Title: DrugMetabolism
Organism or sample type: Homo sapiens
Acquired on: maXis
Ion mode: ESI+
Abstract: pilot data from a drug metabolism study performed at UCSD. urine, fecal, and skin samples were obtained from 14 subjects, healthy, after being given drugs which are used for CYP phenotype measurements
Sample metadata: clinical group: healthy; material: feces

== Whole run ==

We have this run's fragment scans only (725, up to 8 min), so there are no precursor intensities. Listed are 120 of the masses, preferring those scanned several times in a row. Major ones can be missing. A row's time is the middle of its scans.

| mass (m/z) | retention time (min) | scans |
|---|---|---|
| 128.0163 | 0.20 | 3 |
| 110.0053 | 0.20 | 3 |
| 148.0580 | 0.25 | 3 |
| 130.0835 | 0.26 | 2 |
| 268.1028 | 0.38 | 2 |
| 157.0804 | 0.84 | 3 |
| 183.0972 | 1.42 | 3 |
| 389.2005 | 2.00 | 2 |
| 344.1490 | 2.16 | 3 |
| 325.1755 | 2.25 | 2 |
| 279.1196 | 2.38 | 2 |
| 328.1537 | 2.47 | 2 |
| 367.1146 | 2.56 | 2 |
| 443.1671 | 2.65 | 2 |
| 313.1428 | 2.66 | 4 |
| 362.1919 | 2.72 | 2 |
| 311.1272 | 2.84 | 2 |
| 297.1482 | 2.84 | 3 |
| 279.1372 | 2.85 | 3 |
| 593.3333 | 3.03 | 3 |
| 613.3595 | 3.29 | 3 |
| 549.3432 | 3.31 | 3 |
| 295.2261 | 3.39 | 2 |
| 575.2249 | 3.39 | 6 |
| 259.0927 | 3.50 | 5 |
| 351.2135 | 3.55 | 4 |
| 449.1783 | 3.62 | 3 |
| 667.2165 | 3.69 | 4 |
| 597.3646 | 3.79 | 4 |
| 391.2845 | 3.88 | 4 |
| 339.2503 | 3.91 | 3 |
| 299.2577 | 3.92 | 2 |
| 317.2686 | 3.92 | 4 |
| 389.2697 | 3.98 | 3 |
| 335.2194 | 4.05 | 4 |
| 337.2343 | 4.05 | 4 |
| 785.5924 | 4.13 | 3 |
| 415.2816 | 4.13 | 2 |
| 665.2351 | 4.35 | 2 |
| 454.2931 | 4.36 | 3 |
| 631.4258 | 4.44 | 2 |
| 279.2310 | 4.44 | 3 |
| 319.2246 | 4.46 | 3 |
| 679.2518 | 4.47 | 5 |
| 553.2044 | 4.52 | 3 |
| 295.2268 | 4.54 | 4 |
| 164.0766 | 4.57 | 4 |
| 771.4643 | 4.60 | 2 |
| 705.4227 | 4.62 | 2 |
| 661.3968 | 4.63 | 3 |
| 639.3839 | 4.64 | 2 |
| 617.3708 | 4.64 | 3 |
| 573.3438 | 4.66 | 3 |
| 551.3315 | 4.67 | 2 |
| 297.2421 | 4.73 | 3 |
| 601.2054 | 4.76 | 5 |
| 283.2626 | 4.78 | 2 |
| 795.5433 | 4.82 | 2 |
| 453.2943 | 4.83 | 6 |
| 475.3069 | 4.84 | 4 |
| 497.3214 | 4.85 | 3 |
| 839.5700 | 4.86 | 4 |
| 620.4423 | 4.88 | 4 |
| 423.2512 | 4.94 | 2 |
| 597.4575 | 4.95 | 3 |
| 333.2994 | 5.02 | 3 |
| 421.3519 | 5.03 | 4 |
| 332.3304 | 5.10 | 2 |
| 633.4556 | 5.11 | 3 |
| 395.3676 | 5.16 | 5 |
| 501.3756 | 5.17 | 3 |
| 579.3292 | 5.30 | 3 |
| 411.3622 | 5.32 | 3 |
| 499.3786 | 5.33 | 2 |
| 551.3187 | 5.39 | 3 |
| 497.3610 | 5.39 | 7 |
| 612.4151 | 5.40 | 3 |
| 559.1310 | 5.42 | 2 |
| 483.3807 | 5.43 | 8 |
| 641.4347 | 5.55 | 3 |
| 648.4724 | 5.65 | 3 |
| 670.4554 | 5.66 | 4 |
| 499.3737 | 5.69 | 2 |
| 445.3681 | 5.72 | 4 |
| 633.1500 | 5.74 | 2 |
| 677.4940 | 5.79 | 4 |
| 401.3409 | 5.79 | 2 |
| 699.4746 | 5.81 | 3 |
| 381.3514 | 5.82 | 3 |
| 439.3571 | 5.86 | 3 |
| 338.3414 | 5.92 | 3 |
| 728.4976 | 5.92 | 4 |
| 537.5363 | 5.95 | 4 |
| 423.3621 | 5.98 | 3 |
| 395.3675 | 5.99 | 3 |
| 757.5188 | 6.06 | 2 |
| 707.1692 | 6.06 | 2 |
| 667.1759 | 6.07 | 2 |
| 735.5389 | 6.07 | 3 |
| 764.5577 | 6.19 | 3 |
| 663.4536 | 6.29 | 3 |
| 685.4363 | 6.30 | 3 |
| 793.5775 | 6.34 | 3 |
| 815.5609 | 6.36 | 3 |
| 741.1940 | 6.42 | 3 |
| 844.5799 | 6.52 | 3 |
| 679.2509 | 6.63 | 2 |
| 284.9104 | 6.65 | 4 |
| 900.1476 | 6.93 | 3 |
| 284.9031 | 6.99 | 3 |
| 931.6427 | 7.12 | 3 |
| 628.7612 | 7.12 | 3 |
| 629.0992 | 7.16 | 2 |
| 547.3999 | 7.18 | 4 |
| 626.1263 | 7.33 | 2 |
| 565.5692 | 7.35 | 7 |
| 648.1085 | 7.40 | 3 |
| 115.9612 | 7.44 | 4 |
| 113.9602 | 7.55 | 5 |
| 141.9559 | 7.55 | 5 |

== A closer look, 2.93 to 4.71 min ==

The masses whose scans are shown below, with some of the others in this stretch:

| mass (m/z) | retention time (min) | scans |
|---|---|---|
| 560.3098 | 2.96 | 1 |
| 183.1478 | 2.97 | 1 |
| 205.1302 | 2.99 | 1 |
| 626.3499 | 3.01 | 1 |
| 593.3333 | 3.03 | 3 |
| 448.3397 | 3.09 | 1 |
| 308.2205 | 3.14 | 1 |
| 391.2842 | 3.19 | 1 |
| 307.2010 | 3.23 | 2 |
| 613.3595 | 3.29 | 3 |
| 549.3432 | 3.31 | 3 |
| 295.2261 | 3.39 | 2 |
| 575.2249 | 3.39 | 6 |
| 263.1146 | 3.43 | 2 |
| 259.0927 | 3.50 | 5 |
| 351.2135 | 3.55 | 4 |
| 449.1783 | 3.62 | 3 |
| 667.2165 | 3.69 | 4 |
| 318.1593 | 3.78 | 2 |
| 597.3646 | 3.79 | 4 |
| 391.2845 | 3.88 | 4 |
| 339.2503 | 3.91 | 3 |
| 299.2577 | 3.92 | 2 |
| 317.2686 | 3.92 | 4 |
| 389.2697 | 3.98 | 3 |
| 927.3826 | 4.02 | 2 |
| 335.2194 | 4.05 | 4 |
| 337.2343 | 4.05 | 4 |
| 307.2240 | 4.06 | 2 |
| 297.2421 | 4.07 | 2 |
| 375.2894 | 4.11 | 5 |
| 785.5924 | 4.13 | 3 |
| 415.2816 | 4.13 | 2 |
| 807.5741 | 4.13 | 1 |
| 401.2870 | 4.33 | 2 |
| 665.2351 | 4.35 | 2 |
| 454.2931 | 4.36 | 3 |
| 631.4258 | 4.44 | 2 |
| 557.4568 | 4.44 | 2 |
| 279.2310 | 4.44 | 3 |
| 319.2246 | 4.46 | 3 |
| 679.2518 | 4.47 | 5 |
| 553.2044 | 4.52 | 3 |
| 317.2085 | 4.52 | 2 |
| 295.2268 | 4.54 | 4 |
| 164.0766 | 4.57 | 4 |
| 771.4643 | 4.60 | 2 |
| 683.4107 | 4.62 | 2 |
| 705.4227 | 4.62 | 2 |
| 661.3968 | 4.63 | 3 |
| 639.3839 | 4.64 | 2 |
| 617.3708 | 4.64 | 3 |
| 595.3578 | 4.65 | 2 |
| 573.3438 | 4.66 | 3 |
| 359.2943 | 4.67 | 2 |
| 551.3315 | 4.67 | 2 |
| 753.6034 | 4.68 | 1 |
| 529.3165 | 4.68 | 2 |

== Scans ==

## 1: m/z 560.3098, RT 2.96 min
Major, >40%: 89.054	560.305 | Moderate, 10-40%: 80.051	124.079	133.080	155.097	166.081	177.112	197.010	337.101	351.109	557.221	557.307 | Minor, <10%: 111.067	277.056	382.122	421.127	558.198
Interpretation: Best ion formula, uncertain: C27H46NO11+. A better scan would help confirm this.

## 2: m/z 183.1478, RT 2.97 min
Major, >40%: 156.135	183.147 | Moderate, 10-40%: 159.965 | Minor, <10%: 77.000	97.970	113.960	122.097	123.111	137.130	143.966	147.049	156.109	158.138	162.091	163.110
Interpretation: Ion formula C10H19N2O+; adduct and structure open. A better scan would help confirm this. Some main peaks are unassigned, so the spectrum may be mixed.

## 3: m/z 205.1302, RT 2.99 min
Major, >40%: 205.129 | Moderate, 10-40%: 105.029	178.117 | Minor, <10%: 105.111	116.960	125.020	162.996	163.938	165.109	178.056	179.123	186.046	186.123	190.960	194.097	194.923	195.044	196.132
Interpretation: Neutral losses: HCN to 178.117. Ion formula C10H18N2NaO+; adduct and structure open. A better scan would help confirm this.

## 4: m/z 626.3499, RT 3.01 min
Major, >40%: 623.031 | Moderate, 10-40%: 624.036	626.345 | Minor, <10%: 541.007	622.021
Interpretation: Best ion formula, uncertain: C32H52NO11+. A better scan would help confirm this. Some main peaks are unassigned, so the spectrum may be mixed.

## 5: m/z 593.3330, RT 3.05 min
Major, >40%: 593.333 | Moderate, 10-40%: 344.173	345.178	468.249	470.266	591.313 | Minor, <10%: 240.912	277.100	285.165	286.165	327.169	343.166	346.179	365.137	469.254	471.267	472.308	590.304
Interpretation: Likely formula C33H44N4O6 ([M+H]+, ion C33H45N4O6+). (p = 0.84). Likely class: Tetrapyrroles and derivatives.
Chance of each structure for C33H44N4O6 [M+H]+:
- CCC1=C(C)C(=O)NC1CC1=NC(=Cc2[nH]c(CC3NC(=O)C(CC)C3C)c(C)c2CCC(=O)O)C(CCC(=O)O)=C1C (in silico), p=0.12
- CCC=C(C)C(Cc1[nH]c(C=C2N=C(CC3NC(=O)C(C)=C3CC)C(C)=C2CCC(=O)O)c(CCC(=O)O)c1C)NC=O, p=0.04
- other, p=0.84

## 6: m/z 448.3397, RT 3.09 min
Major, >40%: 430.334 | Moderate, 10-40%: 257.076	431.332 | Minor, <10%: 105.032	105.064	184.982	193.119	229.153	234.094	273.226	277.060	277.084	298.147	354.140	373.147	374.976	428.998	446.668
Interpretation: Ion formula C27H46NO4+; adduct and structure open. A better scan would help confirm this. (p = 0.97)

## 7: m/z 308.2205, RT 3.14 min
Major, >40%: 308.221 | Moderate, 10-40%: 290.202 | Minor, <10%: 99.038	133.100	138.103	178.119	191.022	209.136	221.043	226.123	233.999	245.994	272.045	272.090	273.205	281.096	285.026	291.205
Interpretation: Best ion formula, uncertain: C18H30NO3+. A better scan would help confirm this.

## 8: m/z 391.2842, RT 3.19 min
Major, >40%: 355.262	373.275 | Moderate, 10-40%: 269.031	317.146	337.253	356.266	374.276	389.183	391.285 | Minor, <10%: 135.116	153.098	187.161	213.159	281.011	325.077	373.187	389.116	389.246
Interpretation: Ion formula C24H39O4+; adduct and structure open. (p = 1.00) Likely class: Steroids and steroid derivatives.

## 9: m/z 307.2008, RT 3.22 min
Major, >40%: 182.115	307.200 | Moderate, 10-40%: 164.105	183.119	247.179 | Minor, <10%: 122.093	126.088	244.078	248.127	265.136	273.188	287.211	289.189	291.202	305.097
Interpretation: Neutral losses: C2H4O2 to 247.179. Likely formula C17H26N2O3 ([M+H]+, ion C17H27N2O3+). (p = 0.77)

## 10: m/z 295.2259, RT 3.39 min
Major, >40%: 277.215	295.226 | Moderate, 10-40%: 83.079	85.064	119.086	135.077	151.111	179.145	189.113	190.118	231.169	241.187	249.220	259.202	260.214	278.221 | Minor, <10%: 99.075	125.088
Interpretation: Ion formula C18H31O3+; adduct and structure open. (p = 1.00)

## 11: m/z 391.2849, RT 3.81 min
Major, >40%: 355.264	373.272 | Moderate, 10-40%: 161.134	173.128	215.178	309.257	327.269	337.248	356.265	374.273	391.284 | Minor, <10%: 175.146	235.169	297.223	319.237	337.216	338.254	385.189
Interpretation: Likely formula C24H38O4 ([M+H]+, ion C24H39O4+). (p = 0.80)

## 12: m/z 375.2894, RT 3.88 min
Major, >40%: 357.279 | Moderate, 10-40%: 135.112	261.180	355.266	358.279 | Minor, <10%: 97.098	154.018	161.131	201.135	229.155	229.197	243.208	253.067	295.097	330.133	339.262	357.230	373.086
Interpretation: Fragments: 357.279 C24H37O2+, 243.208 C18H27+, 161.131 C12H17+. Ion formula C24H39O3+; adduct and structure open. (p = 0.99) Likely class: Steroids and steroid derivatives.

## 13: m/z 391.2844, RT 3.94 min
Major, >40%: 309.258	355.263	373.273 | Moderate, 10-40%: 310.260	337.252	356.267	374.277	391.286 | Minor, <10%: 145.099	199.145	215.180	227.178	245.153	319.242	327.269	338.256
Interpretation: Level 2: 12-Ketolithocholic acid | C24H38O4 | [M+H]+ | CC(CCC(=O)O)C1CCC2C3CCC4CC(O)CCC4(C)C3CC(=O)C12C

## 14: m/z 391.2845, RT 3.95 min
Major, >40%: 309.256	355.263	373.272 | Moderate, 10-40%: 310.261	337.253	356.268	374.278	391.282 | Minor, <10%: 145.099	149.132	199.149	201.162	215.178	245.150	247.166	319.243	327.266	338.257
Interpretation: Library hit: 12-Ketolithocholic acid; C24H38O4; [M+H]+; CC(CCC(=O)O)C1CCC2C3CCC4CC(O)CCC4(C)C3CC(=O)C12C. Class: Steroids and steroid derivatives.

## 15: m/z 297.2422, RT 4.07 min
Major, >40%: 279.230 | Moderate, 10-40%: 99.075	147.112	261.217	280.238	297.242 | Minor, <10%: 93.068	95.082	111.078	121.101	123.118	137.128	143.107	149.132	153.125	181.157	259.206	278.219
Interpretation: Assigned product ions: 279.230 C18H31O2+, 261.217 C18H29O+, 149.132 C11H17+, 93.068 C7H9+. Likely formula C18H32O3 ([M+H]+, ion C18H33O3+). (p = 0.89) Likely class: Fatty Acyls.

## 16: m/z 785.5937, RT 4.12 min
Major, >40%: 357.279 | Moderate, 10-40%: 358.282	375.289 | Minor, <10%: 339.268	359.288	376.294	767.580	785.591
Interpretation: Assigned product ions: 375.289 C24H39O3+, 357.279 C24H37O2+, 339.268 C24H35O+. Ion formula C48H81O8+; adduct and structure open. (p = 1.00) Likely class: Steroids and steroid derivatives.

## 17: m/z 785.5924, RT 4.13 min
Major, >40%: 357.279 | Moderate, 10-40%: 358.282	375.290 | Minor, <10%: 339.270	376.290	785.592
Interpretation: Ion formula C48H81O8+; adduct and structure open. (p = 1.00) Likely class: Steroids and steroid derivatives.

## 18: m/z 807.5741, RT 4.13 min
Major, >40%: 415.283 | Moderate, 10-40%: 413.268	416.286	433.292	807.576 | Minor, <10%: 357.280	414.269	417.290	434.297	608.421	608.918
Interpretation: Ion formula C48H80NaO8+; adduct and structure open. (p = 1.00) Likely class: Steroids and steroid derivatives.

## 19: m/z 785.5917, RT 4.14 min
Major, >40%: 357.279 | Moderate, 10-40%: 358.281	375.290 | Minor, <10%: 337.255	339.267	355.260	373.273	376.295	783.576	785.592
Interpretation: Fragment formulas: 375.290 C24H39O3+, 373.273 C24H37O3+, 357.279 C24H37O2+, 355.260 C24H35O2+. Ion formula C48H81O8+; adduct and structure open. (p = 0.99) Likely class: Steroids and steroid derivatives.

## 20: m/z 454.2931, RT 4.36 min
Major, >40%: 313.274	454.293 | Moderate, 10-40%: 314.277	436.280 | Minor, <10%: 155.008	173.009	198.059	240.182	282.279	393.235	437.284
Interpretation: Lipid: LPE 16:0 (C21H44NO7P, [M+H]+).

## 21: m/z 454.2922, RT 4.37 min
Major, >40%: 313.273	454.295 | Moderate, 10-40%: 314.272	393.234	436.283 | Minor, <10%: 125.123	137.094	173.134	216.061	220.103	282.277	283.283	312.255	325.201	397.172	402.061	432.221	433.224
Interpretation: Fragment formulas: 436.283 C21H43NO6P+, 393.234 C19H38O6P+, 313.273 C19H37O3+, 282.277 C18H36NO+. Fragments are those of a lysophosphatidylethanolamine. Mass fits LPE 16:0, C21H44NO7P, as [M+H]+.

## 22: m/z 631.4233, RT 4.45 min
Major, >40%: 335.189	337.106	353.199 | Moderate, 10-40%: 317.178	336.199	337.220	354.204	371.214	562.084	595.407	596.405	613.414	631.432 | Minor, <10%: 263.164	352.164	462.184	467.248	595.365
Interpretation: Neutral losses: H2O to 613.414. Formula candidates: C36H60N2O5P+ 0.09. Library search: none.

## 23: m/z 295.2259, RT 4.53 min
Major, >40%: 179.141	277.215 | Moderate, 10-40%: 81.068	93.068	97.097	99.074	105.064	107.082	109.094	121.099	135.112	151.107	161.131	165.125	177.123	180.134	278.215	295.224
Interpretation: Assigned ions: 277.215 C18H29O2+, 179.141 C12H19O+, 165.125 C11H17O+, 161.131 C12H17+, 93.068 C7H9+. Ion formula C18H31O3+; adduct and structure open. (p = 0.99)

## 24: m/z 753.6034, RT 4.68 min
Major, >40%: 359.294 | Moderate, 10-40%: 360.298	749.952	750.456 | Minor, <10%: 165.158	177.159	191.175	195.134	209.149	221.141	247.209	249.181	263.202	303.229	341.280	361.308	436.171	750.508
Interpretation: Ion formula C48H81O6+; adduct and structure open. (p = 1.00) Likely class: Steroids and steroid derivatives.

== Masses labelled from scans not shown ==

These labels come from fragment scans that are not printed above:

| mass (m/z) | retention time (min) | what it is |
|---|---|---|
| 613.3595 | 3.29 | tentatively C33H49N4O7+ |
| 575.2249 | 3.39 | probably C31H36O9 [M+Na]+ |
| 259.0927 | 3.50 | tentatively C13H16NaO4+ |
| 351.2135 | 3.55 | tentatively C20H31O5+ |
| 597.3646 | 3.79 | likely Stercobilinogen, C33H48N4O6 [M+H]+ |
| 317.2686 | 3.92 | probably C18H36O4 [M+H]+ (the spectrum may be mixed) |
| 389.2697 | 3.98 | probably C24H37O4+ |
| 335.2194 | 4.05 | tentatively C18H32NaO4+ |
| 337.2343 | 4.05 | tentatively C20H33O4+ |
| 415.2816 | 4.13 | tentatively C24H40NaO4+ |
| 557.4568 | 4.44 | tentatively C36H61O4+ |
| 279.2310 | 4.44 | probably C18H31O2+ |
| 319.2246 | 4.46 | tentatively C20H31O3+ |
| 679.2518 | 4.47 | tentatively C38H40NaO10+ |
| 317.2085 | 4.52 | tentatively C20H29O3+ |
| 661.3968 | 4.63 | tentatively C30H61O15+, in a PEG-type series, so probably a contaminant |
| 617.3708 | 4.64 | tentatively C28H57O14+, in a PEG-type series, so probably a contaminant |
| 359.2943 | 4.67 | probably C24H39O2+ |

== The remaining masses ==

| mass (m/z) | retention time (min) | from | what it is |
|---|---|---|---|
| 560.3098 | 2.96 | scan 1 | tentatively C27H46NO11+, in a PEG-type series, so probably a contaminant |
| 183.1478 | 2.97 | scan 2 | probably C10H19N2O+ (the spectrum may be mixed) |
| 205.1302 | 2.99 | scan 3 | probably C10H18N2NaO+ |
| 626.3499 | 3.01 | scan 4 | tentatively C32H52NO11+ (the spectrum may be mixed) |
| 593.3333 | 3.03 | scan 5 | probably C33H44N4O6 [M+H]+ |
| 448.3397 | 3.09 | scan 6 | probably C27H46NO4+ |
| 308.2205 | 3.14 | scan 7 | tentatively C18H30NO3+ |
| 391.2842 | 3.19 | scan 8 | C24H39O4+ |
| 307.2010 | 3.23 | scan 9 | probably C17H26N2O3 [M+H]+ |
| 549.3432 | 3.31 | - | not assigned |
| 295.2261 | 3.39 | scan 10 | C18H31O3+ |
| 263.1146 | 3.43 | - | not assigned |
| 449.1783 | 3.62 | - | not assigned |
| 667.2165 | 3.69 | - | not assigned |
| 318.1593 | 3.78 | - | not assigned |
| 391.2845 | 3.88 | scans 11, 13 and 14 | putatively 12-Ketolithocholic acid, C24H38O4 [M+H]+ |
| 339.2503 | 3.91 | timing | probably [M+Na]+ of the molecule that gives 317.2686 (C18H36O4) |
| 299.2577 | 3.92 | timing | probably [M+H-H2O]+ of the molecule that gives 317.2686 (C18H36O4) |
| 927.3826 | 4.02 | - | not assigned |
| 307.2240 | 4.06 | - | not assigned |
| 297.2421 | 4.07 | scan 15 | probably C18H32O3 [M+H]+ |
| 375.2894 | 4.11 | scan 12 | C24H39O3+ |
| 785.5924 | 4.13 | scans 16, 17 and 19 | C48H81O8+ |
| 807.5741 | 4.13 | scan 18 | C48H80NaO8+ |
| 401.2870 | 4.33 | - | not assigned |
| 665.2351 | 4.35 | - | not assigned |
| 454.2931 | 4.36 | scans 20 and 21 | LPE 16:0, C21H44NO7P [M+H]+ |
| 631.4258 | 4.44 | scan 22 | not assigned |
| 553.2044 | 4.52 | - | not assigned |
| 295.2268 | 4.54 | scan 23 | C18H31O3+ |
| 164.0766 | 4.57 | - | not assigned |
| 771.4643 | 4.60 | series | probably a PEG-type polymer or detergent, in a series 44.026 Da apart in neutral mass |
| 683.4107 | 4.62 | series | probably a PEG-type polymer or detergent, in a series 44.026 Da apart in neutral mass |
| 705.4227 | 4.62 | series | probably a PEG-type polymer or detergent, in a series 44.026 Da apart in neutral mass |
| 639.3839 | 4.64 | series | probably a PEG-type polymer or detergent, in a series 44.026 Da apart in neutral mass |
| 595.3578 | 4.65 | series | probably a PEG-type polymer or detergent, in a series 44.026 Da apart in neutral mass |
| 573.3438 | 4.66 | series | probably a PEG-type polymer or detergent, in a series 44.026 Da apart in neutral mass |
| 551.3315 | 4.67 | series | probably a PEG-type polymer or detergent, in a series 44.026 Da apart in neutral mass |
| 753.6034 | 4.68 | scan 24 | C48H81O6+ |
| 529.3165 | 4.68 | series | probably a PEG-type polymer or detergent, in a series 44.026 Da apart in neutral mass |

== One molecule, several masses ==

- At 3.92 min, 3 masses probably come from one molecule, C18H36O4: 317.2686 [M+H]+, 339.2503 [M+Na]+ and 299.2577 [M+H-H2O]+.